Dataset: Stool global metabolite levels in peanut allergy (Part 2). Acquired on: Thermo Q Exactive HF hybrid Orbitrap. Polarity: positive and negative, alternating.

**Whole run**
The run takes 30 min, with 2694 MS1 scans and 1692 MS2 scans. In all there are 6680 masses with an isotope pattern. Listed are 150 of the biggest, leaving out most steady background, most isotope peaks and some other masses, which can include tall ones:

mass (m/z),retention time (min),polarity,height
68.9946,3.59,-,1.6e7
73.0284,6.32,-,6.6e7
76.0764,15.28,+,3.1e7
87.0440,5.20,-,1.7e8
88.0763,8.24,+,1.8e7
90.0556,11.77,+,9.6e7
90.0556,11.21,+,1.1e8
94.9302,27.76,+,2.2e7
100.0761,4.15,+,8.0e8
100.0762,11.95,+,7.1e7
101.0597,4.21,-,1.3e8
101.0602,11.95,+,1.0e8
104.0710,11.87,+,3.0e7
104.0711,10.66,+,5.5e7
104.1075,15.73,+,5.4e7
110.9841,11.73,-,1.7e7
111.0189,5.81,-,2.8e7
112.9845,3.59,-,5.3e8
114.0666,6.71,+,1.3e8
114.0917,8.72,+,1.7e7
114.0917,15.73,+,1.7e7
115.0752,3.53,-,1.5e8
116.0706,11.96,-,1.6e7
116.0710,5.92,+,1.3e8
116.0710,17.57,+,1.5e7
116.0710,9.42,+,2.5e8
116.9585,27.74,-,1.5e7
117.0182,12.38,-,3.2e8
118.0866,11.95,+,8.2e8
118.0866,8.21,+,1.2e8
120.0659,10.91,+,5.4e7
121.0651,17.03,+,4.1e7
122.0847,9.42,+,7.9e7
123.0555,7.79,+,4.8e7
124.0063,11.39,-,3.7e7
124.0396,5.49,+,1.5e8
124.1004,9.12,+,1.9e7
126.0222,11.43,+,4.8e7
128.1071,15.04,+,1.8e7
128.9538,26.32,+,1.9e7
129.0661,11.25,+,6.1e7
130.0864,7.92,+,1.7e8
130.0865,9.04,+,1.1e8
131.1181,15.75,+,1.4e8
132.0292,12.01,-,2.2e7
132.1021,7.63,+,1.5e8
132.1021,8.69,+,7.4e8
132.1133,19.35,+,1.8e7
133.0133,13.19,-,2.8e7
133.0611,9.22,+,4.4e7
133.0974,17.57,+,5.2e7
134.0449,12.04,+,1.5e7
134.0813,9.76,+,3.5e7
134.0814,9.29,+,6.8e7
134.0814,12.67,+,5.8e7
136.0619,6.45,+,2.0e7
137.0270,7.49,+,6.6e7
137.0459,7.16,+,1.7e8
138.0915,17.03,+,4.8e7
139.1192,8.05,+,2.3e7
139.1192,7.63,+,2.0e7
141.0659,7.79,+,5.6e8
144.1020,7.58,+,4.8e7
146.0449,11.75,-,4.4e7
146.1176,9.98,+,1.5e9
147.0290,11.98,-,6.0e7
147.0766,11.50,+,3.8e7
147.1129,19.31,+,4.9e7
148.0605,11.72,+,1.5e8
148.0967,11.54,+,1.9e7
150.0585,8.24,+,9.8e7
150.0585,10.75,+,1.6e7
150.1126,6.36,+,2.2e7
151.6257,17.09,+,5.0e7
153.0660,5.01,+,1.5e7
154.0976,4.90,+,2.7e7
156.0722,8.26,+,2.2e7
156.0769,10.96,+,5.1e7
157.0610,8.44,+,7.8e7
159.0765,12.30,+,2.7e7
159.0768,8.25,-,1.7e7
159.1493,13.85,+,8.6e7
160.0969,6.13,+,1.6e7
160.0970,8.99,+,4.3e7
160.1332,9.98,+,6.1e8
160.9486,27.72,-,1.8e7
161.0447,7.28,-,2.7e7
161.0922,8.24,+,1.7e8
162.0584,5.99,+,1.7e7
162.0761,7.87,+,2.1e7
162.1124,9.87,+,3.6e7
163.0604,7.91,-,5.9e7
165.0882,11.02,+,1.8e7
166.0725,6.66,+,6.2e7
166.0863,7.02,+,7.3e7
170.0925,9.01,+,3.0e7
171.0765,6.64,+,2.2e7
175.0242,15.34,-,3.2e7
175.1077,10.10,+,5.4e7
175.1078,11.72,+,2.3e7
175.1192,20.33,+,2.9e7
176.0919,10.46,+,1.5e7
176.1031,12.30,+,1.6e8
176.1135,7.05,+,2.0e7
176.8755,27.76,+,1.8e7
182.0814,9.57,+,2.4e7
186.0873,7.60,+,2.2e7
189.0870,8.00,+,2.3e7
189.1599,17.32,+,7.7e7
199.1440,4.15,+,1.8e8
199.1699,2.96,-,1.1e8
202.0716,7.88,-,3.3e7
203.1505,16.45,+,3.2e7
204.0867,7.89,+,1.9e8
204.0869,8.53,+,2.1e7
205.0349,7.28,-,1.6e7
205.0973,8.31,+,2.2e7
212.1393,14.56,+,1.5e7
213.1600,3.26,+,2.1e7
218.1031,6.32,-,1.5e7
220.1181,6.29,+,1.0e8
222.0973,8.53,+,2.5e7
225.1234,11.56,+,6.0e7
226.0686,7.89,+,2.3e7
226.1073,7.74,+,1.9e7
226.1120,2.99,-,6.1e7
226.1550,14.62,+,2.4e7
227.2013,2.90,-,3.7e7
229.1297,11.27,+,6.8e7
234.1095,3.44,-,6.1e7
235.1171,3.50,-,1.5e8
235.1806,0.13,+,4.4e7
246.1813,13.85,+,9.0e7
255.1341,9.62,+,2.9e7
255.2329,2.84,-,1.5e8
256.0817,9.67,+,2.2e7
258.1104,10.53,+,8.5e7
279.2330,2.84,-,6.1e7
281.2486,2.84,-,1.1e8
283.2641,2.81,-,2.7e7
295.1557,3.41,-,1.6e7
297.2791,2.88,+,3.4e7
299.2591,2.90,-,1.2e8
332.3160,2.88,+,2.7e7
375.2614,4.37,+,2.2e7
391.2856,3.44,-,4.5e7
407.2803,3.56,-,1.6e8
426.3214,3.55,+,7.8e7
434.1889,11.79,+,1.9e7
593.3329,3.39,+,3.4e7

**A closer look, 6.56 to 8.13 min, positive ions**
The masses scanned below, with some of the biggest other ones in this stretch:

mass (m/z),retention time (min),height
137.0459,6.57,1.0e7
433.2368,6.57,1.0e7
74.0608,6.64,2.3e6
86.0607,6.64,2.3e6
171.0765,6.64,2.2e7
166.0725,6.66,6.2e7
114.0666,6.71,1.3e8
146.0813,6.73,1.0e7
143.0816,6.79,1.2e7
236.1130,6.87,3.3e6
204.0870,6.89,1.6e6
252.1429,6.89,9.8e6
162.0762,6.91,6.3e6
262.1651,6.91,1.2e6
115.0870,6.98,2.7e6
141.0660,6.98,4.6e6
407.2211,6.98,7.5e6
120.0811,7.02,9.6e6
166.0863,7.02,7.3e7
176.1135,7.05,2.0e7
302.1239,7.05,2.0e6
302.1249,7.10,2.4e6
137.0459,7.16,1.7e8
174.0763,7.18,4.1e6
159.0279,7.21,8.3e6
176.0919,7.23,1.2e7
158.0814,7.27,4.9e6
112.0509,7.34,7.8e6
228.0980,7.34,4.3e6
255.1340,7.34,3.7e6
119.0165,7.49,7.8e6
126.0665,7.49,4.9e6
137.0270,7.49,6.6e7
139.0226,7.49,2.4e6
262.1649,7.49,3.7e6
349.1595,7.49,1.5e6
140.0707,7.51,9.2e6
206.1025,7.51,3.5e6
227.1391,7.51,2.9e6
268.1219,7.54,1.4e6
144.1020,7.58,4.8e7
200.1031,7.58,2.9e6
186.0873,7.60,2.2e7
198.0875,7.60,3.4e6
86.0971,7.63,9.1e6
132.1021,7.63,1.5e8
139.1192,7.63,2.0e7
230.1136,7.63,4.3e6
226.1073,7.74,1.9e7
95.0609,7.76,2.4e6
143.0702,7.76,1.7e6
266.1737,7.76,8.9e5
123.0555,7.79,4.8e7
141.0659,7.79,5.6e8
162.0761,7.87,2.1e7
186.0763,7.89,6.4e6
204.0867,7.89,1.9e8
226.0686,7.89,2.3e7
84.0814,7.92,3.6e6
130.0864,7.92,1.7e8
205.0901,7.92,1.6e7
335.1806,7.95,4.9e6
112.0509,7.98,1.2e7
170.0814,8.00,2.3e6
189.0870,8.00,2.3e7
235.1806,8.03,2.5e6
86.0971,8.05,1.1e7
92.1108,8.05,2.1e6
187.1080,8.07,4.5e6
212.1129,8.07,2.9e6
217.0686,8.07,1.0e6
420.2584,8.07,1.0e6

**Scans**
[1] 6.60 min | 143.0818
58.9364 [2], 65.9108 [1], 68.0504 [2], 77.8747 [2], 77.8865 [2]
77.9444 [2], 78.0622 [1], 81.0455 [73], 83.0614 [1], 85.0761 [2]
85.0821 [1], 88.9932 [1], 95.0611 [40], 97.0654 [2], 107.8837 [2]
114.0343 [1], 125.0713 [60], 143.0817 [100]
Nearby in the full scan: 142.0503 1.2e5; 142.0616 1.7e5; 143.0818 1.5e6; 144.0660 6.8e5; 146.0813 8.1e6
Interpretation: Ion formula C6H11N2O2+; adduct and structure open.
Peak assignments: 143.0817 = C6H11N2O2+ precursor; 125.0713 = C6H9N2O+ loss of H2O; 95.0611 = C5H7N2+ loss of CH4O2; 81.0455 = C4H5N2+ loss of C2H6O2

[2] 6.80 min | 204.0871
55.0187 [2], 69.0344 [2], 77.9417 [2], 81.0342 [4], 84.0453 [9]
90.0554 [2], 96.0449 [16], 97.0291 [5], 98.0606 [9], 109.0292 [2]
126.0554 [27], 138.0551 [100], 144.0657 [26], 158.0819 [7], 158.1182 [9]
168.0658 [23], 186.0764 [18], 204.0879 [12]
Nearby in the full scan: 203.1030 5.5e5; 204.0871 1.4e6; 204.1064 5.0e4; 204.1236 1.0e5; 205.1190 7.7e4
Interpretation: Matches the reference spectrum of N-acetylglucosamine. Formula C8H15NO6, ion [M+H-H2O]+, structure CC(=O)NC1C(O)OC(CO)C(O)C1O. Ambiguous: N-Acetyl-D-Mannosamine (CC(=O)NC(C=O)C(O)C(O)C(O)CO) fits too.
Peak assignments: 204.0879 = C8H14NO5+ precursor; 186.0764 = C8H12NO4+ loss of H2O; 168.0658 = C8H10NO3+ loss of 2 H2O; 144.0657 = C6H10NO3+ loss of C2H4O2; 138.0551 = C7H8NO2+; 126.0554 = C6H8NO2+ loss of C2H6O3; 109.0292 = C6H5O2+; 98.0606 = C5H8NO+; 97.0291 = C5H5O2+; 96.0449 = C5H6NO+; 84.0453 = C4H6NO+; 81.0342 = C5H5O+

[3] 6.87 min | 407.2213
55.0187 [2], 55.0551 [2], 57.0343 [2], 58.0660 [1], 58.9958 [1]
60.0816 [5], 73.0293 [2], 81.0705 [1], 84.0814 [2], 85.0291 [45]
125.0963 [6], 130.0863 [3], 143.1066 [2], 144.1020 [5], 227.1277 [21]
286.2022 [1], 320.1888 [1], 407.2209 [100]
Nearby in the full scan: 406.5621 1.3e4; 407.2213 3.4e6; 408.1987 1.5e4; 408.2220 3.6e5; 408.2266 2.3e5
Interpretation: Ion C18H35N2O6S+, likely [M+H]+ of C18H34N2O6S; structure open.
Candidates for C18H34N2O6S [M+H]+, with the chance of each: 0.19 CCCCCC(CC(=O)OC(CC(=O)[O-])C[N+](C)(C)C)SCC(N)C(=O)O (in silico); 0.81 something else
Peak assignments: 407.2209 = C18H35N2O6S+ precursor; 227.1277 = C12H19O4+; 144.1020 = C7H14NO2+; 130.0863 = C6H12NO2+; 125.0963 = C8H13O+; 85.0291 = C4H5O2+; 84.0814 = C5H10N+; 60.0816 = C3H10N+; 55.0551 = C4H7+; 55.0187 = C3H3O+

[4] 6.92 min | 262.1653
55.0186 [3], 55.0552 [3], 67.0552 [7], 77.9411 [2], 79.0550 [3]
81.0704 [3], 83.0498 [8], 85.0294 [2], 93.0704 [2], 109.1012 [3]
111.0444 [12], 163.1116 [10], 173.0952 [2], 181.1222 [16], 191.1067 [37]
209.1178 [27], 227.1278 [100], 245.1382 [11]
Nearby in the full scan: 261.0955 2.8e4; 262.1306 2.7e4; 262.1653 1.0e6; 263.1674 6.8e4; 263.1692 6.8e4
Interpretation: Ion formula C12H24NO5+; adduct and structure open.
Peak assignments: 245.1382 = C12H21O5+ loss of NH3; 227.1278 = C12H19O4+ loss of H2O + NH3; 209.1178 = C12H17O3+ loss of 2 H2O + NH3; 191.1067 = C12H15O2+; 181.1222 = C11H17O2+; 163.1116 = C11H15O+; 111.0444 = C6H7O2+; 83.0498 = C5H7O+; 67.0552 = C5H7+

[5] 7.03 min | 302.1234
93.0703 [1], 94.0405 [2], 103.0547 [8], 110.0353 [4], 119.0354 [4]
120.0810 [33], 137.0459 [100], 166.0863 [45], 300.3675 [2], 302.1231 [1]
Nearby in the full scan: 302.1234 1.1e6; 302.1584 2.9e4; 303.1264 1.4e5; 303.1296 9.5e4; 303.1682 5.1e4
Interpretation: Fragments with one fitting formula: 137.0459 C5H5N4O+, 120.0810 C8H10N+, 103.0547 C8H7+. Commonly read as 120.0810 (phenylalanine immonium), though other structures fit.

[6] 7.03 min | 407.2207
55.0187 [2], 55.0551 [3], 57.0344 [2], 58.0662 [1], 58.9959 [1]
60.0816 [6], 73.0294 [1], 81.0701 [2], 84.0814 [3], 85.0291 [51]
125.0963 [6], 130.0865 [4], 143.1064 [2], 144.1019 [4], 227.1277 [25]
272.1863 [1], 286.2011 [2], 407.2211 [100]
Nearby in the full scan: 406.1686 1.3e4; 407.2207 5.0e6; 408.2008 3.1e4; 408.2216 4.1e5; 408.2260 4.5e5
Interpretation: Ion C18H35N2O6S+, likely [M+H]+ of C18H34N2O6S; structure open.
Candidates for C18H34N2O6S [M+H]+, with the chance of each: 0.19 CCCCCC(CC(=O)OC(CC(=O)[O-])C[N+](C)(C)C)SCC(N)C(=O)O (in silico); 0.81 something else
Peak assignments: 407.2211 = C18H35N2O6S+ precursor; 227.1277 = C12H19O4+; 144.1019 = C7H14NO2+; 130.0865 = C6H12NO2+; 125.0963 = C8H13O+; 85.0291 = C4H5O2+; 84.0814 = C5H10N+; 60.0816 = C3H10N+; 57.0344 = C3H5O+; 55.0551 = C4H7+; 55.0187 = C3H3O+

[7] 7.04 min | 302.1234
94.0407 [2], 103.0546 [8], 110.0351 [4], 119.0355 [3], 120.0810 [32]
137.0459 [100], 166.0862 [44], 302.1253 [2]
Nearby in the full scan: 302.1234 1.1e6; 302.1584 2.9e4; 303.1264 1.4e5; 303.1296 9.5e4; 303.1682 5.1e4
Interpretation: Fragments with one fitting formula: 137.0459 C5H5N4O+, 120.0810 C8H10N+, 103.0546 C8H7+. Commonly read as 120.0810 (phenylalanine immonium), though other structures fit.

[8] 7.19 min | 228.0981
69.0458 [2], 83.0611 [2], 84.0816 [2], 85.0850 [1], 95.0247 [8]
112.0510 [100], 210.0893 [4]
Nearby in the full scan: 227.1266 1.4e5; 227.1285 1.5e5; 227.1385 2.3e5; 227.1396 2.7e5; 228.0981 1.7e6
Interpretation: [M+H]+ of C9H13N3O4, probably Deoxycytidine, N=c1ccn(C2CC(O)C(CO)O2)c(O)n1.
Candidates for C9H13N3O4 [M+H]+, with the chance of each: 0.79 Deoxycytidine, N=c1ccn(C2CC(O)C(CO)O2)c(O)n1; 0.21 something else
Peak assignments: 112.0510 = C4H6N3O+; 95.0247 = C4H3N2O+

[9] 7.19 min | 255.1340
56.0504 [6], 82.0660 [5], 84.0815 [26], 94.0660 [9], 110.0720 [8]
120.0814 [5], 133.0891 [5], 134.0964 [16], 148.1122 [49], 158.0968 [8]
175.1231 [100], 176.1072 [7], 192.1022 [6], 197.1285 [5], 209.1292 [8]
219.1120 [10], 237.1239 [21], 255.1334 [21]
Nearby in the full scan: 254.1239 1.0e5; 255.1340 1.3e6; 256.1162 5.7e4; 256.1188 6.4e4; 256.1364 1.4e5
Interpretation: Tentatively pyrraline, NC(CCCCn1c(C=O)ccc1CO)C(=O)O (C12H18N2O4, [M+H]+). Likely class: Carboxylic acids and derivatives.
Candidates for C12H18N2O4 [M+H]+, with the chance of each: 0.69 pyrraline, NC(CCCCn1c(C=O)ccc1CO)C(=O)O; 0.04 NC(CCCCc1cc(CO)[nH]c1C=O)C(=O)O; 0.27 something else
Peak assignments: 255.1334 = C12H19N2O4+ precursor; 237.1239 = C12H17N2O3+ loss of H2O; 209.1292 = C11H17N2O2+ loss of CH2O2; 197.1285 = C10H17N2O2+ loss of C2H2O2; 192.1022 = C11H14NO2+ loss of CH5NO2; 176.1072 = C11H14NO+ loss of CH5NO3; 175.1231 = C11H15N2+ loss of CH4O4; 158.0968 = C11H12N+; 148.1122 = C10H14N+; 134.0964 = C9H12N+; 120.0814 = C8H10N+; 94.0660 = C6H8N+; 84.0815 = C5H10N+; 82.0660 = C5H8N+; 56.0504 = C3H6N+

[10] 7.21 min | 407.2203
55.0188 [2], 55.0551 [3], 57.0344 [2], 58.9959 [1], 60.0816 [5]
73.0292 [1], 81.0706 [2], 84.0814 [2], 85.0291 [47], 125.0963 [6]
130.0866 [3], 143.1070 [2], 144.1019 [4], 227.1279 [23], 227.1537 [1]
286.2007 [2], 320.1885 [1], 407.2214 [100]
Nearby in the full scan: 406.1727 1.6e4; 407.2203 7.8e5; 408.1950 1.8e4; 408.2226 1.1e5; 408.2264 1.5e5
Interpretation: Ion C18H35N2O6S+, likely [M+H]+ of C18H34N2O6S; structure open.
Candidates for C18H34N2O6S [M+H]+, with the chance of each: 0.19 CCCCCC(CC(=O)OC(CC(=O)[O-])C[N+](C)(C)C)SCC(N)C(=O)O (in silico); 0.81 something else
Peak assignments: 407.2214 = C18H35N2O6S+ precursor; 227.1279 = C12H19O4+; 144.1019 = C7H14NO2+; 143.1070 = C8H15O2+; 130.0866 = C6H12NO2+; 125.0963 = C8H13O+; 85.0291 = C4H5O2+; 84.0814 = C5H10N+; 60.0816 = C3H10N+; 55.0551 = C4H7+; 55.0188 = C3H3O+

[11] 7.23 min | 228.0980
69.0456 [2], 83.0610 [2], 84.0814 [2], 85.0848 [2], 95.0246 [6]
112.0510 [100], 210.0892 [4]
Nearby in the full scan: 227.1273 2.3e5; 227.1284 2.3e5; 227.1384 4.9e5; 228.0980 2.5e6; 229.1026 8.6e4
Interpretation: [M+H]+ of C9H13N3O4, probably Deoxycytidine, N=c1ccn(C2CC(O)C(CO)O2)c(O)n1.
Candidates for C9H13N3O4 [M+H]+, with the chance of each: 0.79 Deoxycytidine, N=c1ccn(C2CC(O)C(CO)O2)c(O)n1; 0.21 something else
Peak assignments: 112.0510 = C4H6N3O+; 95.0246 = C4H3N2O+

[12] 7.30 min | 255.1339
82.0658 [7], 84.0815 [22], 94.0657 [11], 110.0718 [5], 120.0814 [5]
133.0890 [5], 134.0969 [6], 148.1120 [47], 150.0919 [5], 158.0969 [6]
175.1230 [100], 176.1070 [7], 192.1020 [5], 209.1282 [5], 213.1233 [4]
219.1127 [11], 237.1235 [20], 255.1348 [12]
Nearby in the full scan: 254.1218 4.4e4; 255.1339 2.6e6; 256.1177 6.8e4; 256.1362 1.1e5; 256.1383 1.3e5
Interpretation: Tentatively pyrraline, NC(CCCCn1c(C=O)ccc1CO)C(=O)O (C12H18N2O4, [M+H]+). Likely class: Carboxylic acids and derivatives.
Candidates for C12H18N2O4 [M+H]+, with the chance of each: 0.70 pyrraline, NC(CCCCn1c(C=O)ccc1CO)C(=O)O; 0.04 NC(CCCCc1cc(CO)[nH]c1C=O)C(=O)O; 0.26 something else
Peak assignments: 255.1348 = C12H19N2O4+ precursor; 237.1235 = C12H17N2O3+ loss of H2O; 219.1127 = C12H15N2O2+ loss of 2 H2O; 213.1233 = C10H17N2O3+ loss of C2H2O; 209.1282 = C11H17N2O2+ loss of CH2O2; 192.1020 = C11H14NO2+ loss of CH5NO2; 176.1070 = C11H14NO+ loss of CH5NO3; 175.1230 = C11H15N2+ loss of CH4O4; 158.0969 = C11H12N+; 150.0919 = C9H12NO+; 148.1120 = C10H14N+; 134.0969 = C9H12N+; 120.0814 = C8H10N+; 94.0657 = C6H8N+; 84.0815 = C5H10N+; 82.0658 = C5H8N+

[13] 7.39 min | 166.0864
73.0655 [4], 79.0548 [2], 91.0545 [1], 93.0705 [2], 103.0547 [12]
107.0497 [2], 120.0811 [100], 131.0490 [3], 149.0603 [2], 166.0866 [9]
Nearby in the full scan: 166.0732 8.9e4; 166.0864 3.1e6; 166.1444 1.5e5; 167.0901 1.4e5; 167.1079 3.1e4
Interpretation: Likely Phenylalanine, NC(Cc1ccccc1)C(=O)O or a close isomer (C9H11NO2, [M+H]+). Likely class: Carboxylic acids and derivatives.
Candidates for C9H11NO2 [M+H]+, with the chance of each: 0.48 Phenylalanine, NC(Cc1ccccc1)C(=O)O; 0.52 something else
Peak assignments: 166.0866 = C9H12NO2+ precursor; 120.0811 = C8H10N+ loss of CH2O2; 103.0547 = C8H7+ loss of CH5NO2

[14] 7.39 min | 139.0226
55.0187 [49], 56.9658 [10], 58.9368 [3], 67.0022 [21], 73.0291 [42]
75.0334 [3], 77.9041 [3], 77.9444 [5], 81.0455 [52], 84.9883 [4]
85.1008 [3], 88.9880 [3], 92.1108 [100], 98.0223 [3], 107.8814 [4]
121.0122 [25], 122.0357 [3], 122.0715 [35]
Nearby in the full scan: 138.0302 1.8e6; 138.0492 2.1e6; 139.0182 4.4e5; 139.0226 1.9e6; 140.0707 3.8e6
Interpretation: Unassigned. The spectrum may be mixed.

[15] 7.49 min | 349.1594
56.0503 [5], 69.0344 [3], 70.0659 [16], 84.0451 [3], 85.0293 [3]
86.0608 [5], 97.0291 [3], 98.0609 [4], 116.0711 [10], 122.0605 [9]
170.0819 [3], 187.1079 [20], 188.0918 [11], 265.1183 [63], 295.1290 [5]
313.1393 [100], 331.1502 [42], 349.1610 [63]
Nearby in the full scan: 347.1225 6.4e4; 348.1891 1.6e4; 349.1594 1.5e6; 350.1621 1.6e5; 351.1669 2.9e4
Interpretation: Precursor loses H2O to 331.1502, 2 H2O to 313.1393. Tentative formulas, best first: C14H25N2O8+, score 0.68. Top candidate: [M+H]+ of C14H24N2O8. Assuming C14H25N2O8+: fragments: 331.1502 C14H23N2O7+, 313.1393 C14H21N2O6+, 295.1290 C14H19N2O5+, 265.1183 C13H17N2O4+, 188.0918 C8H14NO4+, 187.1079 C8H15N2O3+, 122.0605 C7H8NO+, 116.0711 C5H10NO2+, 86.0608 C4H8NO+, 70.0659 C4H8N+, 56.0503 C3H6N+.

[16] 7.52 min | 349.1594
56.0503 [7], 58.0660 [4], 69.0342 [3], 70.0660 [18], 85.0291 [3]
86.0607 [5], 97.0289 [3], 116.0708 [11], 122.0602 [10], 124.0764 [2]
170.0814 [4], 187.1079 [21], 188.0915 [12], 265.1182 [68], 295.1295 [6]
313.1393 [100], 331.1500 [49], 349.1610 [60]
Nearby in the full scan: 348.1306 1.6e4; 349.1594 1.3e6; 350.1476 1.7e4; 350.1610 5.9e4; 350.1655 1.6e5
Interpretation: Precursor loses H2O to 331.1500, 2 H2O to 313.1393. Tentative formulas, best first: C14H25N2O8+, score 0.68. Top candidate: [M+H]+ of C14H24N2O8. Assuming C14H25N2O8+: fragments: 331.1500 C14H23N2O7+, 313.1393 C14H21N2O6+, 295.1295 C14H19N2O5+, 265.1182 C13H17N2O4+, 188.0915 C8H14NO4+, 187.1079 C8H15N2O3+, 122.0602 C7H8NO+, 116.0708 C5H10NO2+, 86.0607 C4H8NO+, 70.0660 C4H8N+, 56.0503 C3H6N+.

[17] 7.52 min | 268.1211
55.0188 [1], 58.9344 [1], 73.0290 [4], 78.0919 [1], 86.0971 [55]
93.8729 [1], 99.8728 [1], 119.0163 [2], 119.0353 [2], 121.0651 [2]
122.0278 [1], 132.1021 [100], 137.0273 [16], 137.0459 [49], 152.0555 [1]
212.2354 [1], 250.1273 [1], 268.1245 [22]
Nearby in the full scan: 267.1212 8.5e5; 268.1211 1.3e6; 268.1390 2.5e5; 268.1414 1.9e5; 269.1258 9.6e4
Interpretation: Fragments with one fitting formula: 137.0459 C5H5N4O+, 132.1021 C6H14NO2+, 86.0971 C5H12N+. Commonly read as 86.0971 (leucine or isoleucine immonium), though other structures fit.

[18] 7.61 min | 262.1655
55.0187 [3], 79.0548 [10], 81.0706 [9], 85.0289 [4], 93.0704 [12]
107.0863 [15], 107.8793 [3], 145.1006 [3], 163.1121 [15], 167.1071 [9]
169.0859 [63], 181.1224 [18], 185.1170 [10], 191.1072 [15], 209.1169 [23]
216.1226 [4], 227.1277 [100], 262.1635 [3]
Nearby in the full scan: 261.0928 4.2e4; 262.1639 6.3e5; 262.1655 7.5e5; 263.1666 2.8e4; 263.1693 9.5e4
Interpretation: Ion C12H24NO5+, likely [M+NH4]+ of C12H20O5; structure open.
Peak assignments: 262.1635 = C12H24NO5+ precursor; 227.1277 = C12H19O4+ loss of H2O + NH3; 216.1226 = C10H18NO4+ loss of C2H6O; 209.1169 = C12H17O3+ loss of 2 H2O + NH3; 191.1072 = C12H15O2+; 185.1170 = C10H17O3+ loss of C2H7NO2; 181.1224 = C11H17O2+; 169.0859 = C9H13O3+; 167.1071 = C10H15O2+; 163.1121 = C11H15O+; 107.0863 = C8H11+; 93.0704 = C7H9+; 81.0706 = C6H9+; 79.0548 = C6H7+

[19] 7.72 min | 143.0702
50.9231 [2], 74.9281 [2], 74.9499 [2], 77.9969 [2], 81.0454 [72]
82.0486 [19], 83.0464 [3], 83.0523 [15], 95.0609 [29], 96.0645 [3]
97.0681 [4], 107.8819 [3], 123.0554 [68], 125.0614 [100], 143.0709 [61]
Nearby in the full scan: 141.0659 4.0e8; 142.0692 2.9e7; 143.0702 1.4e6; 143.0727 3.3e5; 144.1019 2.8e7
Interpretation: Ion formula probably C7H11O3+. May be an in-source fragment. Much of the strong signal is not assigned to this ion.

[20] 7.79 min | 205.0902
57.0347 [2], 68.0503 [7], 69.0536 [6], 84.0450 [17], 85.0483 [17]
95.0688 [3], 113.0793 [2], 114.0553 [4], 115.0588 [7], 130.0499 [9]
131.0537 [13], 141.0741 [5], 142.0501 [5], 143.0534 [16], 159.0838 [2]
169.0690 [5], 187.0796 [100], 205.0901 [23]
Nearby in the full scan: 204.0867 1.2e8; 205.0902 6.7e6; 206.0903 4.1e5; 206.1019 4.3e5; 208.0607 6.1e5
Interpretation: Ion formula C8H14NO5+; adduct and structure open. What was isolated is the M+1 isotope of that ion.

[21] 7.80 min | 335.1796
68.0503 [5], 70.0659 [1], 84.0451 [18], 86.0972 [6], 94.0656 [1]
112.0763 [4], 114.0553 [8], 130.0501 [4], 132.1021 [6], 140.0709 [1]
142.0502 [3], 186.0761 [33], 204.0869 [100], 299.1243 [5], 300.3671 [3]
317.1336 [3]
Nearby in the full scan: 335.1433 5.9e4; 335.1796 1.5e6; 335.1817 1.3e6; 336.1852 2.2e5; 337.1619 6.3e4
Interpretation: Fragments with one fitting formula: 132.1021 C6H14NO2+, 114.0553 C5H8NO2+, 86.0972 C5H12N+, 84.0451 C4H6NO+. Commonly read as 84.0451 (glutamate or glutamine fragment), though other structures fit.

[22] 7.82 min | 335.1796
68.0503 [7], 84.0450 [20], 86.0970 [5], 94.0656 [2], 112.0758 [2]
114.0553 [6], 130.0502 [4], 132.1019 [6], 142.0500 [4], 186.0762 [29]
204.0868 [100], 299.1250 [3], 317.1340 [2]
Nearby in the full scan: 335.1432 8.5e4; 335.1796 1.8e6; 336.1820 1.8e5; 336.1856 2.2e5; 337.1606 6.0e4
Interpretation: Fragments with one fitting formula: 132.1019 C6H14NO2+, 114.0553 C5H8NO2+, 86.0970 C5H12N+, 84.0450 C4H6NO+, 68.0503 C4H6N+. Commonly read as 84.0450 (glutamate or glutamine fragment), though other structures fit.

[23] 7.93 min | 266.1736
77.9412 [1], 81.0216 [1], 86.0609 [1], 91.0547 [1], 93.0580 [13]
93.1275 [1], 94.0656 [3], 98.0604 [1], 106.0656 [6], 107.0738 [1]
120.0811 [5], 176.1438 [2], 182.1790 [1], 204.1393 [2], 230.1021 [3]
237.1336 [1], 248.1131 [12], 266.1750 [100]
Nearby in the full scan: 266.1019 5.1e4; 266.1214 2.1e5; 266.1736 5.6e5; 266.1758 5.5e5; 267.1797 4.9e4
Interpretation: Fragments with one fitting formula: 120.0811 C8H10N+, 106.0656 C7H8N+, 94.0656 C6H8N+, 91.0547 C7H7+, 86.0609 C4H8NO+. Commonly read as 120.0811 (phenylalanine immonium), though other structures fit. The spectrum may be mixed.

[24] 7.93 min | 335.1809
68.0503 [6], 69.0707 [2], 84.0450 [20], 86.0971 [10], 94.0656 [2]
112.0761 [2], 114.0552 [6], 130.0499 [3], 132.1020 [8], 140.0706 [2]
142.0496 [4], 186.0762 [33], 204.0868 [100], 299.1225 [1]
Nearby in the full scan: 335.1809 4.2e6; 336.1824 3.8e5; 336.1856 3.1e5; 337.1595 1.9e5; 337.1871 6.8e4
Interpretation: Tentative formulas, best first: C14H27N2O7+, score 0.82. Top candidate: [M+H]+ of C14H26N2O7. Assuming C14H27N2O7+: fragment formulas: 204.0868 C8H14NO5+, 186.0762 C8H12NO4+, 132.1020 C6H14NO2+, 114.0552 C5H8NO2+, 86.0971 C5H12N+, 84.0450 C4H6NO+, 68.0503 C4H6N+.

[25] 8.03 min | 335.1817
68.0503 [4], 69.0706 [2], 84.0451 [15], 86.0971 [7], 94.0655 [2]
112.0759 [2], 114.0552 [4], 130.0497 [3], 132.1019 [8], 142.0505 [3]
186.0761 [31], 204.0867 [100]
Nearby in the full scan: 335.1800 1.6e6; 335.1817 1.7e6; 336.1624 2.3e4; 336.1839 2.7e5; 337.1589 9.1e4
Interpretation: Formula C14H26N2O7 ([M+H]+), rings plus double bonds: 3. No structure assigned.
Peak assignments: 204.0867 = C8H14NO5+; 186.0761 = C8H12NO4+; 132.1019 = C6H14NO2+; 114.0552 = C5H8NO2+; 86.0971 = C5H12N+; 84.0451 = C4H6NO+; 68.0503 = C4H6N+

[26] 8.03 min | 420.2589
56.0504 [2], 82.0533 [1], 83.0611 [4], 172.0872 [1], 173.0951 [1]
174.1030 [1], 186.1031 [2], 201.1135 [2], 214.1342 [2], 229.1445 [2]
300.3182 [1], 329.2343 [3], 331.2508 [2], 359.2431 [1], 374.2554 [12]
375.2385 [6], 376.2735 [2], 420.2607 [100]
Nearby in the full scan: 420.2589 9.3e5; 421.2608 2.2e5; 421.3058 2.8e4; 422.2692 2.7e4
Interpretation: Precursor loses CH3NO to 375.2385. Fragments with one fitting formula: 174.1030 C10H12N3+, 172.0872 C10H10N3+, 83.0611 C4H7N2+.

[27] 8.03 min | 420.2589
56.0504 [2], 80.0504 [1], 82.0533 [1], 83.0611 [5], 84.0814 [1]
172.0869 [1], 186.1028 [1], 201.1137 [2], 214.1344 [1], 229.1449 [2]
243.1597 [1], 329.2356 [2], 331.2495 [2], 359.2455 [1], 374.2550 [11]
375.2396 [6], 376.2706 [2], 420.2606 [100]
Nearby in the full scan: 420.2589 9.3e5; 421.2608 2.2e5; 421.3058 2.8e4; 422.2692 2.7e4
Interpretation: Precursor loses CO2 to 376.2706, CH2O2 to 374.2550. Fragments with one fitting formula: 172.0869 C10H10N3+, 84.0814 C5H10N+, 83.0611 C4H7N2+.

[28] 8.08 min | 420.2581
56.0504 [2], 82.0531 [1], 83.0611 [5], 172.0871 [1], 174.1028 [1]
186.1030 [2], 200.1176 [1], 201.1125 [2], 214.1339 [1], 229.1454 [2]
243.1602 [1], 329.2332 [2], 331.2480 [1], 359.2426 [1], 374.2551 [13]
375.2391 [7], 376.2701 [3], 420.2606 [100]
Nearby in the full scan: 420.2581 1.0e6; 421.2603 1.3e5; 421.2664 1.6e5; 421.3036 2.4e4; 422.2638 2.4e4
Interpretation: Fragments with one fitting formula: 174.1028 C10H12N3+, 172.0871 C10H10N3+, 83.0611 C4H7N2+.

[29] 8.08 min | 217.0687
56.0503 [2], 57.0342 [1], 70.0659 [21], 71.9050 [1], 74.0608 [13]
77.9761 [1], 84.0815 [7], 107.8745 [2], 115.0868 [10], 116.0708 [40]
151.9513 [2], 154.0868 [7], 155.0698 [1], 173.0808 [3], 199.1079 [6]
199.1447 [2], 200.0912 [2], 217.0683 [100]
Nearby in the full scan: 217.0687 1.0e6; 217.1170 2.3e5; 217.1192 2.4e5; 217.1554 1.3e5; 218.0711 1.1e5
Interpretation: Fragments with one fitting formula: 74.0608 C3H8NO+, 70.0659 C4H8N+, 56.0503 C3H6N+. Commonly read as 70.0659 (proline immonium), though other structures fit.

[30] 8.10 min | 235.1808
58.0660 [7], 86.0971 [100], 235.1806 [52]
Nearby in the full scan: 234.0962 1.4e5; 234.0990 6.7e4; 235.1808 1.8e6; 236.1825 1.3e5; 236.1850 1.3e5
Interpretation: Ion C14H23N2O+, likely [M+H]+ of C14H22N2O; structure open.
Peak assignments: 235.1806 = C14H23N2O+ precursor; 86.0971 = C5H12N+; 58.0660 = C3H8N+

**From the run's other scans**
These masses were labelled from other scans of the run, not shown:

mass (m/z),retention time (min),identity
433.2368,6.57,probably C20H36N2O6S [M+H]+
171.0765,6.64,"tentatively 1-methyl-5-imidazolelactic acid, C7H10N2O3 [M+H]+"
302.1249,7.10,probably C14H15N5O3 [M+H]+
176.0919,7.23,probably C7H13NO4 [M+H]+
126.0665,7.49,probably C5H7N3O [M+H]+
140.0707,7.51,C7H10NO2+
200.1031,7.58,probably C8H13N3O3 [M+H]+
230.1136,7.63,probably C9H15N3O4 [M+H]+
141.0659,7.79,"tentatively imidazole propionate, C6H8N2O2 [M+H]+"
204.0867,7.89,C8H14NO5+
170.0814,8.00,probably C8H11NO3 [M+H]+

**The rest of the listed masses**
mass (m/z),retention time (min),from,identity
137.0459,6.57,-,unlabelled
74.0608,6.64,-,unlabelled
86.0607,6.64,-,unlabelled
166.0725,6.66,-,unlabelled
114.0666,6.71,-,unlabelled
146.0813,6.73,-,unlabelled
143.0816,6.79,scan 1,C6H11N2O2+
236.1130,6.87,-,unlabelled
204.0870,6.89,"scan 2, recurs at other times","putatively N-acetylglucosamine or an isomer, C8H15NO6 [M+H-H2O]+ (perhaps background, or a peak's tail)"
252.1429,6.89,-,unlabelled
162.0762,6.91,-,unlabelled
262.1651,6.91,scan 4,C12H24NO5+
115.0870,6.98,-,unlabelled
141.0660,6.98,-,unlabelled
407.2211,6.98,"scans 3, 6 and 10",probably C18H34N2O6S [M+H]+
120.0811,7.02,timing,probably an in-source fragment of the molecule that gives 166.0863 (likely Phenylalanine or an isomer)
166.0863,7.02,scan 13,"likely Phenylalanine or an isomer, C9H11NO2 [M+H]+"
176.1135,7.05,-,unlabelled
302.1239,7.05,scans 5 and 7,unlabelled
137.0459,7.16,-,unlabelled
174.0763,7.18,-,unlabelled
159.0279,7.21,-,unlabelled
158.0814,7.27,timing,probably [M+H-H2O]+ of the molecule that gives 176.0919 (C7H13NO4)
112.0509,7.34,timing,probably an in-source fragment of the molecule that gives 228.0980 (likely Deoxycytidine)
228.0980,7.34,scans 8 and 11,"likely Deoxycytidine, C9H13N3O4 [M+H]+"
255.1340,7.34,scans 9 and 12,"tentatively pyrraline, C12H18N2O4 [M+H]+"
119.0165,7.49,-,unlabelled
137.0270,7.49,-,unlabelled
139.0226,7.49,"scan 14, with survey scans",probably an isotope peak of 137.0270
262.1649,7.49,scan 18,probably C12H20O5 [M+NH4]+
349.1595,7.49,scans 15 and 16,unlabelled
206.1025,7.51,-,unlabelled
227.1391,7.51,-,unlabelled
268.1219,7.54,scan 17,unlabelled
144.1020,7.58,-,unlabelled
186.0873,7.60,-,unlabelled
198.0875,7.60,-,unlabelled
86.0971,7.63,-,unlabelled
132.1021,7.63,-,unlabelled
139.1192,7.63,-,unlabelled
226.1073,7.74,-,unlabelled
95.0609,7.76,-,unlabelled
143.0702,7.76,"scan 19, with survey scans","probably an isotope peak of 141.0659, and not the ion that its scan alone suggests"
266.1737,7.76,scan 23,unlabelled
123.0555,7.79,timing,probably [M+H-H2O]+ of the molecule that gives 141.0659 (tentatively imidazole propionate)
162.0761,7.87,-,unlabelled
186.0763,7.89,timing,probably [M+H-H2O]+ of the molecule that gives 204.0867 (C8H13NO5)
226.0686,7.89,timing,probably [M+Na]+ of the molecule that gives 204.0867 (C8H13NO5)
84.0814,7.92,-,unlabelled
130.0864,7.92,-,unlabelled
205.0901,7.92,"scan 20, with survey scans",probably an isotope peak of 204.0867
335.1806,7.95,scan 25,probably C14H26N2O7 [M+H]+
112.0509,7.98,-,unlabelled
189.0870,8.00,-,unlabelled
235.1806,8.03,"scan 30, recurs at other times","probably C14H22N2O [M+H]+ (perhaps background, or a peak's tail)"
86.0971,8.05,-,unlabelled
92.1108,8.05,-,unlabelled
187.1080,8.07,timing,probably [M+NH4]+ of the molecule that gives 170.0814 (C8H11NO3)
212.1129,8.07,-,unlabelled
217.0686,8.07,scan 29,unlabelled
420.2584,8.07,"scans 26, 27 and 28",unlabelled

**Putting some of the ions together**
- At 7.02 min, 2 masses probably come from one molecule, likely Phenylalanine or an isomer (C9H11NO2): 166.0863 [M+H]+ and 120.0811 fragment.
- At 7.23 min, 2 masses probably come from one molecule, C7H13NO4: 176.0919 [M+H]+ and 158.0814 [M+H-H2O]+.
- At 7.34 min, 2 masses probably come from one molecule, likely Deoxycytidine (C9H13N3O4): 228.0980 [M+H]+ and 112.0509 fragment.
- At 7.79 min, 2 masses probably come from one molecule, tentatively imidazole propionate (C6H8N2O2): 141.0659 [M+H]+ and 123.0555 [M+H-H2O]+.
- At 7.89 min, 3 masses probably come from one molecule, C8H13NO5: 204.0867 [M+H]+, 226.0686 [M+Na]+ and 186.0763 [M+H-H2O]+.
- At 8.00 min, 2 masses probably come from one molecule, C8H11NO3: 170.0814 [M+H]+ and 187.1080 [M+NH4]+.